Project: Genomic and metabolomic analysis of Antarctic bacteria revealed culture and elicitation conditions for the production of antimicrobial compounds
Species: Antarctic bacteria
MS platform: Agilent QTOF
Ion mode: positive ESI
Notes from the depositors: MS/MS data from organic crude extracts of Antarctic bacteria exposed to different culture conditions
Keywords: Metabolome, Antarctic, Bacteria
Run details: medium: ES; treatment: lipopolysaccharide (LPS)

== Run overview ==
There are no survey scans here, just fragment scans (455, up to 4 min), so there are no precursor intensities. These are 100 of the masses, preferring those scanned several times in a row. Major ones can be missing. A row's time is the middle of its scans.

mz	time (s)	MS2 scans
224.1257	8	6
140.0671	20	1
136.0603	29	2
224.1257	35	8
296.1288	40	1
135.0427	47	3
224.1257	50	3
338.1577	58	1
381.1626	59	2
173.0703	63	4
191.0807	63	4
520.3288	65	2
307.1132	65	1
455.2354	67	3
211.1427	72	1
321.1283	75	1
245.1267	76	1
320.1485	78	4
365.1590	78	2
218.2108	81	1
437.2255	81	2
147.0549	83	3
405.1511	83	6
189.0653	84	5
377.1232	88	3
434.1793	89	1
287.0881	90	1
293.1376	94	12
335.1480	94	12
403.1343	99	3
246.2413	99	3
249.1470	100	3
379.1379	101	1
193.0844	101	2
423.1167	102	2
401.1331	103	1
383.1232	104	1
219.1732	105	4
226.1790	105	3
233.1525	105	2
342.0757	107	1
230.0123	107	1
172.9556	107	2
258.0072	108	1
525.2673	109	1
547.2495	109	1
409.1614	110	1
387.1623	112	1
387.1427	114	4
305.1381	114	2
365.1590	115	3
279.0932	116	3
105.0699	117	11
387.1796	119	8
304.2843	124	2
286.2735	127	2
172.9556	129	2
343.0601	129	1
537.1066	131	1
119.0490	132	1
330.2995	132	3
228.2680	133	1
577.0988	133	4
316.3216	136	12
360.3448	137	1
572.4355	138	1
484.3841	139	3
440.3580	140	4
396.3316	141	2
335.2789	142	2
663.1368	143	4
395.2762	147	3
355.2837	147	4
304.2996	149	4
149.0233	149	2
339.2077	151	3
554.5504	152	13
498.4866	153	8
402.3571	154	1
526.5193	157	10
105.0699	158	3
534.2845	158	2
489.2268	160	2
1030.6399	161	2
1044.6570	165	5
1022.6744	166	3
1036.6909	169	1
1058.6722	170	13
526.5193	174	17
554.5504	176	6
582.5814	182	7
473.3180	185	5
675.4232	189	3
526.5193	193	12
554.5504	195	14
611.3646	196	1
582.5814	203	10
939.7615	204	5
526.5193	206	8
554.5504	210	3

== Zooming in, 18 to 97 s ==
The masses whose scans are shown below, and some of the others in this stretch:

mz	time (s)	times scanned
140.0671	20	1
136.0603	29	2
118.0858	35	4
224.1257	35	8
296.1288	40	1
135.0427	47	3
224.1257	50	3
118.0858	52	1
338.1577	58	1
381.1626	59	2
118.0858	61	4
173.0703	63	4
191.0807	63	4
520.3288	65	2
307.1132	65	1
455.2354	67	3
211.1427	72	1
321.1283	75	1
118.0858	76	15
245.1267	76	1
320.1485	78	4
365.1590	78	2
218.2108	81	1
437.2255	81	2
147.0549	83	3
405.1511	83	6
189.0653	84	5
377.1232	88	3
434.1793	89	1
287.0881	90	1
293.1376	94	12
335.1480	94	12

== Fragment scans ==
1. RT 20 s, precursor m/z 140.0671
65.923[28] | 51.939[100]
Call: Ion formula C5H11NNaO2+; adduct and structure open. This ion alone may not settle the call. Some main peaks are unassigned, so the spectrum may be mixed.

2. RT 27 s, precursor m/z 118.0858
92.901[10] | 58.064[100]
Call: Ion formula C5H12NO2+; adduct and structure open. Confidence 0.99.
Fragment ions: 58.064 C3H8N+ (C2H4O2 lost)

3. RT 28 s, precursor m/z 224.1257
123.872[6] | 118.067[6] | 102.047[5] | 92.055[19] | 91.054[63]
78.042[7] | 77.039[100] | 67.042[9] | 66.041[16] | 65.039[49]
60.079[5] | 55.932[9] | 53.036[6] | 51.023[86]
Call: Best ion formula, uncertain: C12H18NO3+. A better scan would help confirm this. Confidence 0.82.
Fragment ions: 51.023 C4H3+ | 60.079 C3H10N+ | 65.039 C5H5+ | 77.039 C6H5+ | 91.054 C7H7+

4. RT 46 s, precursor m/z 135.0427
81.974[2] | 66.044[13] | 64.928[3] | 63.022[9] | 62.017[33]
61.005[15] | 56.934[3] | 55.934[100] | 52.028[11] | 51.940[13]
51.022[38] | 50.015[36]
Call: Best ion formula, uncertain: C8H7O2+. Some main peaks are unassigned, so the spectrum may be mixed.

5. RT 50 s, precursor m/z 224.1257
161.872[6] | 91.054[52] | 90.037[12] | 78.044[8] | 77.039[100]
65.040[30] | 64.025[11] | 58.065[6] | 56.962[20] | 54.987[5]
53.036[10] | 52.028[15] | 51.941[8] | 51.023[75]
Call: Best ion formula, uncertain: C12H18NO3+. A better scan would help confirm this. Confidence 0.90.
Fragment ions: 51.023 C4H3+ | 58.065 C3H8N+ | 65.040 C5H5+ | 77.039 C6H5+ | 91.054 C7H7+

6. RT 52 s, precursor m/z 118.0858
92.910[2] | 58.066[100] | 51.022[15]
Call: Ion formula C5H12NO2+; adduct and structure open. Confidence 0.99.
Fragment ions: 51.022 C4H3+ | 58.066 C3H8N+ (C2H4O2 lost)

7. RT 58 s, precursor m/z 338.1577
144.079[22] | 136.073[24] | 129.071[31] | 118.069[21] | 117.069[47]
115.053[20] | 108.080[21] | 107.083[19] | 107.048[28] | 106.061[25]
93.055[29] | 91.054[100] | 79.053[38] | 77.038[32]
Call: Best ion formula, uncertain: C17H24NO6+. A better scan would help confirm this. Confidence 0.78.
Fragment ions: 77.038 C6H5+ | 79.053 C6H7+ | 91.054 C7H7+ | 93.055 C3H9O3+ | 107.048 C7H7O+ | 108.080 C7H10N+ | 115.053 C9H7+ | 117.069 C9H9+ | 129.071 C10H9+ | 144.079 C10H10N+

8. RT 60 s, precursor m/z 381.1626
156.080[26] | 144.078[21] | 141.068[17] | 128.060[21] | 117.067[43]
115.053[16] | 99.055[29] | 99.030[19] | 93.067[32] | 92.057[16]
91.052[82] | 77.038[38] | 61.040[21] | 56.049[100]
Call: By mass alone: 99.055 C4H7N2O+, 56.049 C3H6N+. Ranked ion formulas (unconfirmed): C18H25N2O7+ 0.11. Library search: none.

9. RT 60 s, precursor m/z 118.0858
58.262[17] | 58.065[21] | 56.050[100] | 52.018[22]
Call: Ion formula C5H12NO2+; adduct and structure open. Confidence 1.00.
Fragment ions: 52.018 C3H2N+ | 56.050 C3H6N+ (C2H6O2 lost) | 58.065 C3H8N+ (C2H4O2 lost)

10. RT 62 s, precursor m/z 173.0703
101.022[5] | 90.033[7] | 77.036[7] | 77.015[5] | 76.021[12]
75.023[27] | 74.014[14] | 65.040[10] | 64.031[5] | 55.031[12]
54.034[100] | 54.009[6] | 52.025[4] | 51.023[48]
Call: Ion C10H9N2O+, likely [M+H]+ of C10H8N2O; structure open. Confidence 0.84.
Fragment ions: 51.023 C4H3+ | 54.034 C3H4N+ | 65.040 C5H5+ | 77.015 C4HN2+ (C6H8O lost) | 90.033 C6H4N+ (C4H5NO lost)

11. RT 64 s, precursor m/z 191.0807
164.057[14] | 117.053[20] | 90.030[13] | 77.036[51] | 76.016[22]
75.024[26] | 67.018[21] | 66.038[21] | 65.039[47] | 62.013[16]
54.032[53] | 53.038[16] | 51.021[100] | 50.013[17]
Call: Ion formula C10H11N2O2+; adduct and structure open. This ion alone may not settle the call. Some main peaks are unassigned, so the spectrum may be mixed.

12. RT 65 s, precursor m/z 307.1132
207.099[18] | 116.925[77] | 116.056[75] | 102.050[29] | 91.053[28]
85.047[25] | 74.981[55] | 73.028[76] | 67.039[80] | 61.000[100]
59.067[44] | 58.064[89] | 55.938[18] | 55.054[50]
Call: By mass alone: 73.028 C3H5O2+, 58.064 C3H8N+, 55.054 C4H7+. No confident formula. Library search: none.

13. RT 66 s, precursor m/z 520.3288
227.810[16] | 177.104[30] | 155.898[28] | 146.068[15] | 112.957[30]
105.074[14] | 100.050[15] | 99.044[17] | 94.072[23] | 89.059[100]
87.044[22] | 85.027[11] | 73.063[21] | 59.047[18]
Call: Best ion formula, uncertain: C22H50NO12+. A better scan would help confirm this. Some main peaks are unassigned, so the spectrum may be mixed.

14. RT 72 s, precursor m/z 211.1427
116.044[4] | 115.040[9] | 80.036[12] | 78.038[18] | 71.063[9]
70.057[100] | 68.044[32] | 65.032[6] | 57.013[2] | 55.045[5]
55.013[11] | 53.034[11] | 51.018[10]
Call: Best ion formula, uncertain: C11H19N2O2+. A better scan would help confirm this. Some main peaks are unassigned, so the spectrum may be mixed.

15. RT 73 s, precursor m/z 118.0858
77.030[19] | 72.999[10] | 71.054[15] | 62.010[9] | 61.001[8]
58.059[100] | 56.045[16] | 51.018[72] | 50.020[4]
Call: Best ion formula, uncertain: C5H12NO2+. Some main peaks are unassigned, so the spectrum may be mixed.

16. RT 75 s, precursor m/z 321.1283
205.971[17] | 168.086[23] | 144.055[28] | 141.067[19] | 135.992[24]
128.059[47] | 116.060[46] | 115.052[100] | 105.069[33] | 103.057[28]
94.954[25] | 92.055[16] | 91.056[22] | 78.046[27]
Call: Losses from the precursor: C6H12O6 to 141.067. No confident formula. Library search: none.

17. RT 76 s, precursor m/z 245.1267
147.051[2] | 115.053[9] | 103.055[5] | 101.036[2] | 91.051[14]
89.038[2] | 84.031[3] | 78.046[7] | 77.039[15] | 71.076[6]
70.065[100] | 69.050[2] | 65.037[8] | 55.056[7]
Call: Tentatively cyclo(L-Phe-D-Pro), O=C1NC(Cc2ccccc2)C(=O)N2CCCC12 or a related isomer (C14H16N2O2, [M+H]+). Confidence 0.68.
Fragment ions: 55.056 C4H7+ | 70.065 C4H8N+ | 77.039 C6H5+ | 91.051 C2H7N2O2+ | 103.055 C8H7+ | 115.053 C9H7+

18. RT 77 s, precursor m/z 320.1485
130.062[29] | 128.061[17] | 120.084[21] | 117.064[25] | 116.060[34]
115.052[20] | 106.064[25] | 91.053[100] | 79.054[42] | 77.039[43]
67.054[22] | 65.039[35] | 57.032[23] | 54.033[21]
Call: Best ion formula, uncertain: C17H22NO5+. Confidence 0.60.
Fragment ions: 54.033 C3H4N+ | 57.032 C3H5O+ | 65.039 C5H5+ | 67.054 C5H7+ | 77.039 C6H5+ | 79.054 C6H7+ | 91.053 C7H7+ | 106.064 C7H8N+

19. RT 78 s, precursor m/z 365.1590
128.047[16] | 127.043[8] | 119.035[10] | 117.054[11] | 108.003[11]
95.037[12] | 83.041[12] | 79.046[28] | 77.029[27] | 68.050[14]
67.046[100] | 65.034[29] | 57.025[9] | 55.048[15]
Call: Best ion formula, uncertain: C19H25O7+. A better scan would help confirm this. Some main peaks are unassigned, so the spectrum may be mixed.

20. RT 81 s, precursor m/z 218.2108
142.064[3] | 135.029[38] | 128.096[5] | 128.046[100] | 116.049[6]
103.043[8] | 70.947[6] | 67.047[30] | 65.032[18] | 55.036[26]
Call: Best ion formula, uncertain: C12H28NO2+. Some main peaks are unassigned, so the spectrum may be mixed.

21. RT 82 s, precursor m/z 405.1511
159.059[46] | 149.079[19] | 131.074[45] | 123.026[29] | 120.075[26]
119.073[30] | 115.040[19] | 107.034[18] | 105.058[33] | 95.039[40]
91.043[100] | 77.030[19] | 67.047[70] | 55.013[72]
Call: No confident formula. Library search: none.

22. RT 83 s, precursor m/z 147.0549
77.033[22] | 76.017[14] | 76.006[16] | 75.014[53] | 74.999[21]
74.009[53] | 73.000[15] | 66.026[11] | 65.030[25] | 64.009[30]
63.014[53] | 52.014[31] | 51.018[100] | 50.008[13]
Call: Ion formula C8H7N2O+; adduct and structure open. A better scan would help confirm this. Some main peaks are unassigned, so the spectrum may be mixed.

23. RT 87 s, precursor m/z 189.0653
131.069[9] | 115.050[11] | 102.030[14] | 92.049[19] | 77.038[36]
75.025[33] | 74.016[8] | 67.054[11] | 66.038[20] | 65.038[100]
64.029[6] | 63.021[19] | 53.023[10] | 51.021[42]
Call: Ion C10H9N2O2+, likely [M+H]+ of C10H8N2O2; structure open. Confidence 0.96.
Fragment ions: 51.021 C4H3+ | 65.038 C5H5+ | 77.038 C6H5+ | 92.049 C6H6N+ (C4H3NO2 lost)
Candidates for C10H8N2O2 [M+H]+, with the chance of each: 18% 6-hydroxy-2-phenylpyridazin-3-one, O=c1ccc(O)nn1-c1ccccc1 | 6% 2-Acetyl-4(3H)-quinazolinone, CC(=O)c1nc2ccccc2c(=O)[nH]1 | 76% something else

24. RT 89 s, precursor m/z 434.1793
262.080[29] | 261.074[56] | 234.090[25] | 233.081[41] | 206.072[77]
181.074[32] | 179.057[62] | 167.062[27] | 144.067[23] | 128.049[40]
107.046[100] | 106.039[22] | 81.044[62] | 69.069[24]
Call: By mass alone: 69.069 C5H9+. No confident formula. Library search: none.

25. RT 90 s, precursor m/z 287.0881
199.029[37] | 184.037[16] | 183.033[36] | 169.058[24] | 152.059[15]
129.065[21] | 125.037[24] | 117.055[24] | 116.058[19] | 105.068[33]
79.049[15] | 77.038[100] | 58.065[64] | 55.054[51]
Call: Ion C14H16NaO5+, likely [M+Na]+ of C14H16O5; structure open. This ion alone may not settle the call. Confidence 0.79.
Fragment ions: 55.054 C4H7+ | 117.055 C5H9O3+

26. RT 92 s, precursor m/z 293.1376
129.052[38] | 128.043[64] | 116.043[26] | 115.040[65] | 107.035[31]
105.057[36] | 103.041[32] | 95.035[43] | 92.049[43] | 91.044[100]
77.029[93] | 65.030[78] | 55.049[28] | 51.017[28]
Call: Best ion formula, uncertain: C16H21O5+. A better scan would help confirm this. Some main peaks are unassigned, so the spectrum may be mixed.

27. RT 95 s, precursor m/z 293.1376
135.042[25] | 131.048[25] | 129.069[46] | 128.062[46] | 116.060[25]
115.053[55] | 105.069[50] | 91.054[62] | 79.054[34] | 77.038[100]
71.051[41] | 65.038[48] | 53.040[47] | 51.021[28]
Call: Ion C16H21O5+, likely [M+H]+ of C16H20O5; structure open. A better scan would help confirm this. Confidence 0.76.
Fragment ions: 53.040 C4H5+ | 65.038 C5H5+ | 77.038 C6H5+ | 79.054 C6H7+ | 91.054 C7H7+ | 105.069 C8H9+ | 115.053 C9H7+ | 129.069 C10H9+ | 131.048 C9H7O+ | 135.042 C8H7O2+

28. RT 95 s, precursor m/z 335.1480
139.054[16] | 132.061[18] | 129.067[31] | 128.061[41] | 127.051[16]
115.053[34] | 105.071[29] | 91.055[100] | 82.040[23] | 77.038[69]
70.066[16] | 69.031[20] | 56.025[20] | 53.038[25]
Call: By mass alone: 91.055 C7H7+, 70.066 C4H8N+. Possible markers: 91.055 (benzyl or tropylium), 70.066 (proline immonium). No confident formula. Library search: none.

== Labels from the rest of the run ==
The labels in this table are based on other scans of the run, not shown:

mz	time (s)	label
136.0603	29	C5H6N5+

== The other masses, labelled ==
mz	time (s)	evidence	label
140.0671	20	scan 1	probably C5H11NNaO2+ (the spectrum may be mixed)
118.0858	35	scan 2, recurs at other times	C5H12NO2+ (perhaps background, or a peak's tail)
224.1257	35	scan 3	tentatively C12H18NO3+
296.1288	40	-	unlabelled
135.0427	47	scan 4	tentatively C8H7O2+ (the spectrum may be mixed)
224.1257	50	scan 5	tentatively C12H18NO3+
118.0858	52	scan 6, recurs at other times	C5H12NO2+ (perhaps background, or a peak's tail)
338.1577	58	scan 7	tentatively C17H24NO6+
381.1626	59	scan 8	unlabelled
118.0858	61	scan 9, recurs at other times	C5H12NO2+ (perhaps background, or a peak's tail)
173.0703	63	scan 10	probably C10H8N2O [M+H]+
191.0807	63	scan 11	probably C10H11N2O2+ (the spectrum may be mixed)
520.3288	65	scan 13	tentatively C22H50NO12+ (the spectrum may be mixed)
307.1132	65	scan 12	unlabelled
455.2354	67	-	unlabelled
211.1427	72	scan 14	tentatively C11H19N2O2+ (the spectrum may be mixed)
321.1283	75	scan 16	unlabelled
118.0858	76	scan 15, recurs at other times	tentatively C5H12NO2+ (the spectrum may be mixed) (perhaps background, or a peak's tail)
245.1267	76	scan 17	tentatively cyclo(L-Phe-D-Pro) or an isomer, C14H16N2O2 [M+H]+
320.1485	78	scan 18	tentatively C17H22NO5+
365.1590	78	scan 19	tentatively C19H25O7+ (the spectrum may be mixed)
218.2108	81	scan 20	tentatively C12H28NO2+ (the spectrum may be mixed)
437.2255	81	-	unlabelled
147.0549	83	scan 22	probably C8H7N2O+ (the spectrum may be mixed)
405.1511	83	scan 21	unlabelled
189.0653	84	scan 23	probably C10H8N2O2 [M+H]+
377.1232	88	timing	probably [2M+H]+ of the molecule that gives 189.0653 (C10H8N2O2)
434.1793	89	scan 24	unlabelled
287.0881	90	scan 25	probably C14H16O5 [M+Na]+
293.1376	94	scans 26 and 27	probably C16H20O5 [M+H]+
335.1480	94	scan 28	unlabelled

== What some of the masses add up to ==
- At 84 s, 2 masses probably come from one molecule, C10H8N2O2: 189.0653 [M+H]+ and 377.1232 [2M+H]+.